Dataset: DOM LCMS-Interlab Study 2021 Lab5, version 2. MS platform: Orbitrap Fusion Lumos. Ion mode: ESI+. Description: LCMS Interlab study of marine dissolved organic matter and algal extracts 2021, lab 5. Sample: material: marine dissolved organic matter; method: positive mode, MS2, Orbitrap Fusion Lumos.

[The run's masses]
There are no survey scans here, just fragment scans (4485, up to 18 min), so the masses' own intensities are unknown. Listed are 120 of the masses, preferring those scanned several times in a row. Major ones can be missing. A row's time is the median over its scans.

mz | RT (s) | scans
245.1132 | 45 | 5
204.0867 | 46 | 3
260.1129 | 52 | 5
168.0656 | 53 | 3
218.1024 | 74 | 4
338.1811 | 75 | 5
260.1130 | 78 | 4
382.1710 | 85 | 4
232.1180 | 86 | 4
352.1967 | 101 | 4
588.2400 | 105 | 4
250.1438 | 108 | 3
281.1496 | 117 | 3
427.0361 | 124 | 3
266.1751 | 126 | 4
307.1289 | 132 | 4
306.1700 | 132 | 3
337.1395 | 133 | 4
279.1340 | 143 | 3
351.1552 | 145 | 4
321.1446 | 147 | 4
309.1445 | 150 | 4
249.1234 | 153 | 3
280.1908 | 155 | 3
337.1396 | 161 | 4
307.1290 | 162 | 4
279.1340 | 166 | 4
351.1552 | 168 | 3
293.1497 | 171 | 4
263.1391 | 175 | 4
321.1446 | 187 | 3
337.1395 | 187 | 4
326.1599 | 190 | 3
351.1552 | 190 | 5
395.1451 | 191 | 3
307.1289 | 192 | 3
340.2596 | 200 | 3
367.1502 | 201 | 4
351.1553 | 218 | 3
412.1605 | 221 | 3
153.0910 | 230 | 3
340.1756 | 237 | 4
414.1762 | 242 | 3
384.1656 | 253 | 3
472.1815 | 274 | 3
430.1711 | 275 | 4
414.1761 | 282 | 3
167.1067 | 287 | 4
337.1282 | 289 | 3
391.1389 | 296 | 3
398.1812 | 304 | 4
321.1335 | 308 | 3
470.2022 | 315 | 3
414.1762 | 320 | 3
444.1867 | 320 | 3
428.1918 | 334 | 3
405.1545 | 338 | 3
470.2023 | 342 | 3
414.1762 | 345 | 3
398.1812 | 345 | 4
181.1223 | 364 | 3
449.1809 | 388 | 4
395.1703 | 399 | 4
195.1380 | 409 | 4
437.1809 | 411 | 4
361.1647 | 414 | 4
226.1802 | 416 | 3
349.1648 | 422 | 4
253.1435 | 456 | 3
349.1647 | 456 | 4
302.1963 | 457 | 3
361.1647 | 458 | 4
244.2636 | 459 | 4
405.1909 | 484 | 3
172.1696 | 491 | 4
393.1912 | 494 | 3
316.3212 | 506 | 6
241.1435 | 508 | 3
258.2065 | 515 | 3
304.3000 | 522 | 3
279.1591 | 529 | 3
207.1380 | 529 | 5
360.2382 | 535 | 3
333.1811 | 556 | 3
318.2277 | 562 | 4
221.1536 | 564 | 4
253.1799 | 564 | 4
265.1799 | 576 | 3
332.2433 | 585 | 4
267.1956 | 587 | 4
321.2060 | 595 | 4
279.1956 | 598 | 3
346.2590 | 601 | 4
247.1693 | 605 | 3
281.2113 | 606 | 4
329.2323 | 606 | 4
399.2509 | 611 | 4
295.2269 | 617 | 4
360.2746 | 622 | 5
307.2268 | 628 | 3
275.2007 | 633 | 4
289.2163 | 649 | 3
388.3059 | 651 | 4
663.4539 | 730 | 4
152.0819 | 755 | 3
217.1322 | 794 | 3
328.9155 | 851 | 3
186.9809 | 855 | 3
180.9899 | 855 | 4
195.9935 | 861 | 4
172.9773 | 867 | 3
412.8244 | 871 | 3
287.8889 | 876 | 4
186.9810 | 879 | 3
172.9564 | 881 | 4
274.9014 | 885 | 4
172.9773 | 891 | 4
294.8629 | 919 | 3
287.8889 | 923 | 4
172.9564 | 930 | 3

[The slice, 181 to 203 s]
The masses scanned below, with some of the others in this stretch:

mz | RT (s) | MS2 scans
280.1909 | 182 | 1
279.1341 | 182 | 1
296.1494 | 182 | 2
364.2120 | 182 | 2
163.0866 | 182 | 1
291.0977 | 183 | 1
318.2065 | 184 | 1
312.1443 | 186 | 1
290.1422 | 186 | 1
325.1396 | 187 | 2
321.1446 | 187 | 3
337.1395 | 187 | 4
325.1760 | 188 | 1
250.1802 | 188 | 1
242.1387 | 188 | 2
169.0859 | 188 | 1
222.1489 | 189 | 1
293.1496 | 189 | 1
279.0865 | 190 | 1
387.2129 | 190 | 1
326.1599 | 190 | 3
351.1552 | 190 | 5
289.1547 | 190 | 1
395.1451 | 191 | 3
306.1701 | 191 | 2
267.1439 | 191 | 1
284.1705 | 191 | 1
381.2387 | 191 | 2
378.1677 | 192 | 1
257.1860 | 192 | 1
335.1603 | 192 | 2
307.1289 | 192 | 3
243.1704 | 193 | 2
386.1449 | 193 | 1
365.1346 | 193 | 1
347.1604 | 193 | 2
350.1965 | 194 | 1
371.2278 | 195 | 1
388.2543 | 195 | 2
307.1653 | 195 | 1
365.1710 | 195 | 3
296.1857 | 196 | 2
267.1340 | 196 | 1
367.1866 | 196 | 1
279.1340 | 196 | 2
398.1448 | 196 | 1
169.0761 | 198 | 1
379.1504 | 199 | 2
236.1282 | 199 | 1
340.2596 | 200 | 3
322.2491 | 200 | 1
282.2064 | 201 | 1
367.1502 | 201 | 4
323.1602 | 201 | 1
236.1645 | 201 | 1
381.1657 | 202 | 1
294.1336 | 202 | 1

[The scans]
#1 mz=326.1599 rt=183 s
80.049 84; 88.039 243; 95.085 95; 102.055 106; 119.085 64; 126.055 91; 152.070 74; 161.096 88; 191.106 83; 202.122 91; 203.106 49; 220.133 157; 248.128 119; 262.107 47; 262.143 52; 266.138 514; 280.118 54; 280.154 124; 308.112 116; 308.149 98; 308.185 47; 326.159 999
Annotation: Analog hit: 3-Pyrrolidineacetic acid, 2-carboxy-4-[(1Z,3E,5R)-5-carboxy-1-methyl-1,3-hexadien-1-yl]-, (2S,3S,4S)- | CC(=CC=CC(C)C(=O)O)C1CNC(C(=O)O)C1CC(=O)O | [M+H]+ | delta +14.0157 | +CH2. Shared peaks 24, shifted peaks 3. So [M+H]+ of C16H23NO6. The scaffold is a hypothesis.
Assigned peaks:
- 80.049: C5H6N+
- 88.039: C3H6NO2+
- 95.085: C7H11+
- 102.055: C4H8NO2+
- 119.085: C9H11+
- 126.055: C6H8NO2+
- 152.070: C8H10NO2+
- 161.096: C11H13O+
- 191.106: C12H15O2+
- 202.122: C13H16NO+
- 203.106: C13H15O2+
- 220.133: C13H18NO2+
- 248.128: C14H18NO3+
- 262.143: C15H20NO3+
- 266.138: C14H20NO4+
- 280.154: C15H22NO4+
- 308.149: C16H22NO5+
- 326.159: C16H24NO6+ (precursor)

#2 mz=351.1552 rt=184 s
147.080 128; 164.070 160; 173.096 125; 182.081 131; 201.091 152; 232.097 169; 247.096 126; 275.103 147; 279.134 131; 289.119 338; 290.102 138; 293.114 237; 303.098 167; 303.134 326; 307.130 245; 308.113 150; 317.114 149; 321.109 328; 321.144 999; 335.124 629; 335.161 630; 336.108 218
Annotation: Composition C17H23N2O6+; not identified further. A better scan would help confirm this.
Assigned peaks:
- 147.080: C10H11O+
- 164.070: C9H10NO2+
- 173.096: C12H13O+
- 182.081: C9H12NO3+
- 201.091: C13H13O2+
- 232.097: C13H14NO3+
- 247.096: C14H15O4+
- 279.134: C14H19N2O4+
- 289.119: C15H17N2O4+
- 290.102: C15H16NO5+
- 303.098: C15H15N2O5+
- 303.134: C16H19N2O4+
- 308.113: C15H18NO6+
- 321.109: C15H17N2O6+
- 321.144: C16H21N2O5+
- 335.124: C16H19N2O6+

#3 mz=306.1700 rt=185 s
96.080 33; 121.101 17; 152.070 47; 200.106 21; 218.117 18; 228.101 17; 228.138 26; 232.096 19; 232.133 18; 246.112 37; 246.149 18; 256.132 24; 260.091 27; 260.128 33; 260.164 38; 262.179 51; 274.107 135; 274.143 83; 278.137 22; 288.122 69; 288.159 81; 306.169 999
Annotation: Composition C17H24NO4+; not identified further.
Structure candidates for C17H23NO4 [M+H]+, most likely first:
- COC1CC=C2CCN3CCCC4(O)COC(=O)C=C4C23C1, p=0.15
- COC1CC=C2CCN3CCCC4(CO)OC(=O)C=C4C23C1, p=0.06
- CC1=CC(C2CCC3C4C(CCCN23)OC(=O)C4C)OC1=O, p=0.06
- other, p=0.73
Assigned peaks:
- 96.080: C6H10N+
- 121.101: C9H13+
- 152.070: C8H10NO2+
- 200.106: C13H14NO+
- 218.117: C13H16NO2+
- 228.101: C14H14NO2+
- 228.138: C15H18NO+
- 232.096: C13H14NO3+
- 232.133: C14H18NO2+
- 246.112: C14H16NO3+
- 246.149: C15H20NO2+
- 256.132: C16H18NO2+
- 260.128: C15H18NO3+
- 260.164: C16H22NO2+
- 262.179: C16H24NO2+
- 274.143: C16H20NO3+
- 278.137: C15H20NO4+
- 288.159: C17H22NO3+
- 306.169: C17H24NO4+ (precursor)

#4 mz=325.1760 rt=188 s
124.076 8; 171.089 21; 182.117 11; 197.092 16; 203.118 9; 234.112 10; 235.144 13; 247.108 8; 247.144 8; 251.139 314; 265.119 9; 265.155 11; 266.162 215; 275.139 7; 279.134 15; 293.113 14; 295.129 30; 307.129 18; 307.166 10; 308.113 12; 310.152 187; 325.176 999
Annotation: Best ion formula, uncertain: C16H25N2O5+.
Assigned peaks:
- 197.092: C9H13N2O3+
- 235.144: C13H19N2O2+
- 251.139: C13H19N2O3+
- 266.162: C14H22N2O3+•
- 279.134: C14H19N2O4+
- 295.129: C14H19N2O5+
- 310.152: C15H22N2O5+•
- 325.176: C16H25N2O5+ (precursor)

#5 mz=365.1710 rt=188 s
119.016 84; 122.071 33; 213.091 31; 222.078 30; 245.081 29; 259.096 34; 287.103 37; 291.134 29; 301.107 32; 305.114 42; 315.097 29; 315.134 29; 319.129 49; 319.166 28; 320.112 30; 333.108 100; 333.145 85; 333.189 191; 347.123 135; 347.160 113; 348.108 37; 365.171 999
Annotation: Likely calcium adduct ion: CaC12H29N4O6+.

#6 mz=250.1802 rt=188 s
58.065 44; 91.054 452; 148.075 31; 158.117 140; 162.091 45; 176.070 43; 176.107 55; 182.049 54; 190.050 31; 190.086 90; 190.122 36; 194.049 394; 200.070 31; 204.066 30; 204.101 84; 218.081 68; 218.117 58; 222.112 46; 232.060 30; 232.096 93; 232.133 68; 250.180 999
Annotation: Composition C15H24NO2+; not identified further.

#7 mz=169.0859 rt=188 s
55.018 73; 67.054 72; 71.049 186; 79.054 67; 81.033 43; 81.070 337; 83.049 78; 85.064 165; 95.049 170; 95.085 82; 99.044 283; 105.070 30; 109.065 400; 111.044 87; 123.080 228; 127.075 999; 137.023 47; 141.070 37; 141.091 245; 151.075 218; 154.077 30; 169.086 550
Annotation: Likely formula C9H12O3 ([M+H]+, ion C9H13O3+).
Structure candidates for C9H12O3 [M+H]+, most likely first:
- 3-methyl-4,7-dioxooct-2-enal, CC(=O)CCC(=O)C(C)=CC=O, p=0.06
- 3-acetyl-4-methylhex-3-ene-2,5-dione, CC(=O)C(C)=C(C(C)=O)C(C)=O, p=0.05
- 4-acetylhept-3-ene-2,6-dione, CC(=O)C=C(CC(C)=O)C(C)=O, p=0.04
- CC(=O)C1=C(C)OC2OCCC12, p=0.04
- other, p=0.81
Assigned peaks:
- 55.018: C3H3O+
- 67.054: C5H7+
- 71.049: C4H7O+
- 79.054: C6H7+
- 81.033: C5H5O+
- 81.070: C6H9+
- 83.049: C5H7O+
- 85.064: C5H9O+
- 95.049: C6H7O+
- 95.085: C7H11+
- 99.044: C5H7O2+
- 109.065: C7H9O+
- 111.044: C6H7O2+
- 123.080: C8H11O+
- 127.075: C7H11O2+
- 141.091: C8H13O2+
- 151.075: C9H11O2+
- 169.086: C9H13O3+ (precursor)

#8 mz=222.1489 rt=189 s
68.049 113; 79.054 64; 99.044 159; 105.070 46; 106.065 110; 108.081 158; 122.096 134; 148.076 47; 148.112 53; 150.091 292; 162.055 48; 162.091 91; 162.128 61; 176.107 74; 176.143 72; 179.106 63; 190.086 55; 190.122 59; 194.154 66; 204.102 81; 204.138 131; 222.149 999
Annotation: Composition C13H20NO2+; not identified further.
Assigned peaks:
- 68.049: C4H6N+
- 79.054: C6H7+
- 99.044: C5H7O2+
- 105.070: C8H9+
- 106.065: C7H8N+
- 108.081: C7H10N+
- 122.096: C8H12N+
- 148.076: C9H10NO+
- 148.112: C10H14N+
- 150.091: C9H12NO+
- 162.091: C10H12NO+
- 162.128: C11H16N+
- 176.107: C11H14NO+
- 176.143: C12H18N+
- 179.106: C11H15O2+
- 190.122: C12H16NO+
- 194.154: C12H20NO+
- 204.138: C13H18NO+
- 222.149: C13H20NO2+ (precursor)

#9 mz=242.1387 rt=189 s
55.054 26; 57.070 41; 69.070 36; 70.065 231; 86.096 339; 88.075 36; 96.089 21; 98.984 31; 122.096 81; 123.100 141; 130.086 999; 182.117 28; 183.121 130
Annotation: Composition C12H20NO4+; not identified further.
Assigned peaks:
- 57.070: C4H9+
- 70.065: C4H8N+
- 86.096: C5H12N+
- 122.096: C8H12N+
- 130.086: C6H12NO2+

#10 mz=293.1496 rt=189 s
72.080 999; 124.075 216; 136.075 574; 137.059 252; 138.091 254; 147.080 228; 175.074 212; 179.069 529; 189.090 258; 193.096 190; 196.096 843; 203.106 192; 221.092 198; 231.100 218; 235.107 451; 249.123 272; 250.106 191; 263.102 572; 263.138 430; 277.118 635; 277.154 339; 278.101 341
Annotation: Best ion formula, uncertain: C15H21N2O4+. Possibly formed in the source.
Assigned peaks:
- 72.080: C4H10N+
- 124.075: C7H10NO+
- 136.075: C8H10NO+
- 137.059: C8H9O2+
- 138.091: C8H12NO+
- 147.080: C10H11O+
- 175.074: C11H11O2+
- 179.069: C10H11O3+
- 189.090: C12H13O2+
- 193.096: C10H13N2O2+
- 196.096: C10H14NO3+
- 203.106: C13H15O2+
- 221.092: C11H13N2O3+
- 231.100: C14H15O3+
- 235.107: C12H15N2O3+
- 249.123: C13H17N2O3+
- 250.106: C13H16NO4+
- 263.102: C13H15N2O4+
- 263.138: C14H19N2O3+
- 277.118: C14H17N2O4+

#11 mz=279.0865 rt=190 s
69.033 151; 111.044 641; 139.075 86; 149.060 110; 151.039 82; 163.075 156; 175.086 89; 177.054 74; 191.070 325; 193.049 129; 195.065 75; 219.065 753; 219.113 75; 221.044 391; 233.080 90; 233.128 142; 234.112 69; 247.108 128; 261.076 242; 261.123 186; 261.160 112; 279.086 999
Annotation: Composition C14H15O6+; not identified further.
Assigned peaks:
- 69.033: C4H5O+
- 111.044: C6H7O2+
- 139.075: C8H11O2+
- 149.060: C9H9O2+
- 151.039: C8H7O3+
- 163.075: C10H11O2+
- 177.054: C10H9O3+
- 191.070: C11H11O3+
- 193.049: C10H9O4+
- 195.065: C10H11O4+
- 219.065: C12H11O4+
- 221.044: C11H9O5+
- 233.080: C13H13O4+
- 261.076: C14H13O5+
- 279.086: C14H15O6+ (precursor)

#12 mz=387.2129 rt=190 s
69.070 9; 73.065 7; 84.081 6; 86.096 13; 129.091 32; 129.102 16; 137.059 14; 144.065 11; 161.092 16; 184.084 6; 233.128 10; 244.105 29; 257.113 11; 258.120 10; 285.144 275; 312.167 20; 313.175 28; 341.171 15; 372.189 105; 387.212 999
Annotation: Candidate ion formulas, none certain: C18H31N2O7+ 0.58. Top candidate: [M+H]+ of C18H30N2O7. If C18H31N2O7+: fragments: 341.171 C16H25N2O6+, 313.175 C15H25N2O5+, 285.144 C13H21N2O5+, 257.113 C11H17N2O5+, 161.092 C6H13N2O3+, 144.065 C6H10NO3+, 137.059 C8H9O2+, 129.102 C6H13N2O+, 129.091 C7H13O2+, 86.096 C5H12N+.

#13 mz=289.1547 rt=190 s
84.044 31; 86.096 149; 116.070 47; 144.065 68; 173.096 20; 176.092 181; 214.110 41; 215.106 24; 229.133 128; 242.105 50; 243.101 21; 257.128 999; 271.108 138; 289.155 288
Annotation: [M+H]+ of C16H20N2O3; best candidate, uncertain: COC(=O)c1ccc(C)cc1C1=NC(C)(C(C)C)C(=O)N1.
Structure candidates for C16H20N2O3 [M+H]+, most likely first:
- COC(=O)c1ccc(C)cc1C1=NC(C)(C(C)C)C(=O)N1, p=0.59
- Imazamethabenz methyl (meta), COC(=O)c1cc(C)ccc1C1=NC(C)(C(C)C)C(=O)N1, p=0.16
- Rollipyrrole, C=CC1=C(C)C(=O)NC1(C=C1NC(=O)C(CC)=C1C)OC, p=0.06
- CCC1=C(C)C(=O)NC1=Cc1[nH]c(C)c(C(=O)OC)c1C, p=0.04
- other, p=0.15
Assigned peaks:
- 86.096: C5H12N+
- 116.070: C5H10NO2+
- 144.065: C6H10NO3+
- 229.133: C14H17N2O+
- 257.128: C15H17N2O2+
- 289.155: C16H21N2O3+ (precursor)

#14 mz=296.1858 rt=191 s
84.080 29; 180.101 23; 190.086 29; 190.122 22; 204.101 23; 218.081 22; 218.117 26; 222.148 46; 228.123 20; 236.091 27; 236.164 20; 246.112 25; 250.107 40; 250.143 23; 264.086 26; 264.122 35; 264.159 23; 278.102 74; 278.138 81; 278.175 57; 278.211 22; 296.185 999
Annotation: Precursor loses H2O to 278.175, CH4O to 264.159, C2H6O to 250.143, C2H4O2 to 236.164. Low-mass fragments fit 84.080 C5H10N+.

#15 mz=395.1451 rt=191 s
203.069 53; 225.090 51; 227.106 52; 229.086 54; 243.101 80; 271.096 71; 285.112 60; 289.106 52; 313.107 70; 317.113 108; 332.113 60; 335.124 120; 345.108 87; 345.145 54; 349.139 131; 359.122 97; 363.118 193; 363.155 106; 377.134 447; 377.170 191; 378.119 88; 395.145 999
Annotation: Likely formula C18H22N2O8 ([M+H]+, ion C18H23N2O8+).
Assigned peaks:
- 203.069: C12H11O3+
- 225.090: C15H13O2+
- 227.106: C15H15O2+
- 229.086: C14H13O3+
- 243.101: C15H15O3+
- 271.096: C16H15O4+
- 285.112: C17H17O4+
- 289.106: C16H17O5+
- 317.113: C16H17N2O5+
- 335.124: C16H19N2O6+
- 345.108: C17H17N2O6+
- 349.139: C17H21N2O6+
- 359.122: C18H19N2O6+
- 363.118: C17H19N2O7+
- 377.134: C18H21N2O7+
- 395.145: C18H23N2O8+ (precursor)

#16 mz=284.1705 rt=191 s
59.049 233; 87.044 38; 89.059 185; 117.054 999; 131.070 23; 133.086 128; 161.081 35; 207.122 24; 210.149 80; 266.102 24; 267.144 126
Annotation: [M+NH4]+ of C11H22O7; best candidate, uncertain: COC(=O)COCCOCCOCCOCCO.
Structure candidates for C11H22O7 [M+NH4]+, most likely first:
- COC(=O)COCCOCCOCCOCCO, p=0.67
- other, p=0.33
Assigned peaks:
- 59.049: C3H7O+
- 89.059: C4H9O2+
- 117.054: C5H9O3+
- 133.086: C6H13O3+
- 267.144: C11H23O7+

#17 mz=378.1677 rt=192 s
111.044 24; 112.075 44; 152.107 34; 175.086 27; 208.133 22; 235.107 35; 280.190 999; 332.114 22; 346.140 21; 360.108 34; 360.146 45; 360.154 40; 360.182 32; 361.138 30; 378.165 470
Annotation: Candidate ion formulas, none certain: C16H29NO7P+ 0.44. Precursor loses H3PO4 to 280.190.

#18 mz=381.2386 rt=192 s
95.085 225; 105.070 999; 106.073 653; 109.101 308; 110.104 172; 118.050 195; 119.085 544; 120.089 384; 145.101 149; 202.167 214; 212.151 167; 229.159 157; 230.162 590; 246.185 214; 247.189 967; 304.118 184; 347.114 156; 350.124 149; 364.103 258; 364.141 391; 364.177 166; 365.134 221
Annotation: Best ion formula, uncertain: C20H33N2O5+. This ion alone may not settle the call.
Assigned peaks:
- 95.085: C7H11+
- 105.070: C8H9+
- 109.101: C8H13+
- 118.050: C4H8NO3+
- 119.085: C9H11+
- 145.101: C11H13+
- 229.159: C16H21O+
- 246.185: C16H24NO+

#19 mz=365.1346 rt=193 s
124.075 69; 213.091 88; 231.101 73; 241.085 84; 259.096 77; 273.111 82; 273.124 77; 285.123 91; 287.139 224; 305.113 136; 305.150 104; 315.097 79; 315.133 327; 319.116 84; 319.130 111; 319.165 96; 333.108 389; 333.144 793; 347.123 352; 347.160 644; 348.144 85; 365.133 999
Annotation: Precursor loses H2O to 347.123, CH4O to 333.108, C2H4O2 to 305.113. Low-mass fragments fit 124.075 C7H10NO+.

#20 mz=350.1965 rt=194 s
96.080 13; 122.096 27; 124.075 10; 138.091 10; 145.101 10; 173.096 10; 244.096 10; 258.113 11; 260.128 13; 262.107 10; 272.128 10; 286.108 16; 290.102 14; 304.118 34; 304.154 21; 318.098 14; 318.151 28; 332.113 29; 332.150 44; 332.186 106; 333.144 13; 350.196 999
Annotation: Best ion formula, uncertain: C19H28NO5+. A better scan would help confirm this.

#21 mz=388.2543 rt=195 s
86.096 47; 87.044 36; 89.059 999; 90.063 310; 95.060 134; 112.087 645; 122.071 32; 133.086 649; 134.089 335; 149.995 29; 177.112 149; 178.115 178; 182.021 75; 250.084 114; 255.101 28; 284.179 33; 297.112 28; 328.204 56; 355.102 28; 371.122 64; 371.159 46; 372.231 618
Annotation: Likely Octaethylene glycol, OCCOCCOCCOCCOCCOCCOCCOCCO (C16H34O9, [M+NH4]+). Some main peaks are unassigned, so the spectrum may be mixed.

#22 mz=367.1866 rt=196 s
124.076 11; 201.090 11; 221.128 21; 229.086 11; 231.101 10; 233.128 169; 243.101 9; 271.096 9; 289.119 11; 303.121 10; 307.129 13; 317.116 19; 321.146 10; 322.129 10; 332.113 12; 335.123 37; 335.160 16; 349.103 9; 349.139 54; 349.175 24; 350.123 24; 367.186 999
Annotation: Best ion formula, uncertain: C18H27N2O6+. This ion alone may not settle the call.
Assigned peaks:
- 124.076: C7H10NO+
- 201.090: C13H13O2+
- 221.128: C12H17N2O2+
- 231.101: C14H15O3+
- 233.128: C13H17N2O2+
- 243.101: C15H15O3+
- 271.096: C16H15O4+
- 303.121: C17H19O5+
- 307.129: C15H19N2O5+
- 322.129: C16H20NO6+
- 335.160: C17H23N2O5+
- 349.175: C18H25N2O5+
- 367.186: C18H27N2O6+ (precursor)

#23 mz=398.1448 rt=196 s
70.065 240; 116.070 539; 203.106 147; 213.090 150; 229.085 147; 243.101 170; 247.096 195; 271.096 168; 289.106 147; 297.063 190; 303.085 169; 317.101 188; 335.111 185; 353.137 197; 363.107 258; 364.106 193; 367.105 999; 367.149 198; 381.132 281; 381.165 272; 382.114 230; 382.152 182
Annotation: Composition C18H24NO9+; not identified further.
Assigned peaks:
- 203.106: C13H15O2+
- 213.090: C14H13O2+
- 229.085: C14H13O3+
- 243.101: C15H15O3+
- 247.096: C14H15O4+
- 271.096: C16H15O4+
- 289.106: C16H17O5+
- 297.063: C16H11NO5+•
- 303.085: C16H15O6+
- 317.101: C17H17O6+
- 335.111: C17H19O7+
- 363.107: C18H19O8+

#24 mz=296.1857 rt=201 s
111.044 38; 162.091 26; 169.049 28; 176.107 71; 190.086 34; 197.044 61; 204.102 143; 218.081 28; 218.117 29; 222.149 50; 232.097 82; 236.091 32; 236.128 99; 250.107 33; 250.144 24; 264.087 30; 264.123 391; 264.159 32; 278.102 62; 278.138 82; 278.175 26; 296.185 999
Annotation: Low-mass fragments fit 169.049 C8H9O4+, 111.044 C6H7O2+.

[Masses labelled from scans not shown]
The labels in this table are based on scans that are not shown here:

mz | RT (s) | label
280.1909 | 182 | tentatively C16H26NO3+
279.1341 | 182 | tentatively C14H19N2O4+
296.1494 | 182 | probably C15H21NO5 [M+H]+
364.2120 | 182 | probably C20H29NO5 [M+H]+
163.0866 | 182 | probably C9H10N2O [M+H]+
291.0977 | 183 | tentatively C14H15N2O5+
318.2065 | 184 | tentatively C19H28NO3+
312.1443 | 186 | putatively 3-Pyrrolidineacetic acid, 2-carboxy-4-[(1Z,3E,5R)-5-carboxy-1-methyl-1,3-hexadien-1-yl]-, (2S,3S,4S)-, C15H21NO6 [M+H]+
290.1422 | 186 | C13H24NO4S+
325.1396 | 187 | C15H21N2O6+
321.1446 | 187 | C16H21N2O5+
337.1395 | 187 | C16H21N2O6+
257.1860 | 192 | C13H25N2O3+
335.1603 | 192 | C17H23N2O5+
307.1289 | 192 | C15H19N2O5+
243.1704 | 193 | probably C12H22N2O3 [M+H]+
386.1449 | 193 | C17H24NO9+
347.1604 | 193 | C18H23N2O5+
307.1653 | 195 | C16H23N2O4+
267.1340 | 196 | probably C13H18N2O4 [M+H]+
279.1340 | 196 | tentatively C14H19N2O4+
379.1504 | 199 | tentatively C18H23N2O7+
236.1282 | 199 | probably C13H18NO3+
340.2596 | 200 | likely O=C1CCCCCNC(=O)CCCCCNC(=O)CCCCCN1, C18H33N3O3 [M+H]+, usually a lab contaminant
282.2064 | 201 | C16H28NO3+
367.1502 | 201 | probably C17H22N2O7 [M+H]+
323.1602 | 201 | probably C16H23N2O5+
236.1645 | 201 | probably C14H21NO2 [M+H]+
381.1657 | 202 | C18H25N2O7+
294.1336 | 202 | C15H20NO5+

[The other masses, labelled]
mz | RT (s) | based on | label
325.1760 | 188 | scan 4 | tentatively C16H25N2O5+
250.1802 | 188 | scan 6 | probably C15H24NO2+
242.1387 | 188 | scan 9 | C12H20NO4+
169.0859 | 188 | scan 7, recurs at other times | probably C9H12O3 [M+H]+ (perhaps background, or a peak's tail)
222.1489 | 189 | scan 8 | C13H20NO2+
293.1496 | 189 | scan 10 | tentatively C15H21N2O4+
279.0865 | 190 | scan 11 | C14H15O6+
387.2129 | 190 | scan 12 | unknown
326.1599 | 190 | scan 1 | probably C16H23NO6 [M+H]+
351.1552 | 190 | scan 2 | probably C17H23N2O6+
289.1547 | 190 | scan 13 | tentatively COC(=O)c1ccc(C)cc1C1=NC(C)(C(C)C)C(=O)N1, C16H20N2O3 [M+H]+
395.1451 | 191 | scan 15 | probably C18H22N2O8 [M+H]+
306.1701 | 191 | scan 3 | C17H24NO4+
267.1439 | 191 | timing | probably [M+H]+ of the molecule that gives 284.1705 (tentatively COC(=O)COCCOCCOCCOCCO), usually a lab contaminant
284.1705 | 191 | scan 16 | tentatively COC(=O)COCCOCCOCCOCCO, C11H22O7 [M+NH4]+, usually a lab contaminant
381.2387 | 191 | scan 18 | tentatively C20H33N2O5+
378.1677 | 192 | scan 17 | unknown
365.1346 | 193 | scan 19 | unknown
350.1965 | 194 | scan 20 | tentatively C19H28NO5+
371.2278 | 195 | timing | probably [M+H]+ of the molecule that gives 388.2543 (likely Octaethylene glycol), usually a lab contaminant
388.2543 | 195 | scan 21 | likely Octaethylene glycol, C16H34O9 [M+NH4]+ (the spectrum may be mixed), usually a lab contaminant
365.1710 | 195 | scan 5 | probably a calcium adduct ion
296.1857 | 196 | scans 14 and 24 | unknown
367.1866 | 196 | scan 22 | tentatively C18H27N2O6+
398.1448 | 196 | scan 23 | C18H24NO9+
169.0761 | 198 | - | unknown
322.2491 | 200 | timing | probably [M+H-H2O]+ of the molecule that gives 340.2596 (likely O=C1CCCCCNC(=O)CCCCCNC(=O)CCCCCN1), usually a lab contaminant

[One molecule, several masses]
- At 191 s, 2 masses probably come from one molecule, tentatively COC(=O)COCCOCCOCCOCCO (C11H22O7), usually a lab contaminant: 284.1705 [M+NH4]+ and 267.1439 [M+H]+.
- At 195 s, 2 masses probably come from one molecule, likely Octaethylene glycol (C16H34O9), usually a lab contaminant: 388.2543 [M+NH4]+ and 371.2278 [M+H]+.
- At 200 s, 2 masses probably come from one molecule, likely O=C1CCCCCNC(=O)CCCCCNC(=O)CCCCCN1 (C18H33N3O3), usually a lab contaminant: 340.2596 [M+H]+ and 322.2491 [M+H-H2O]+.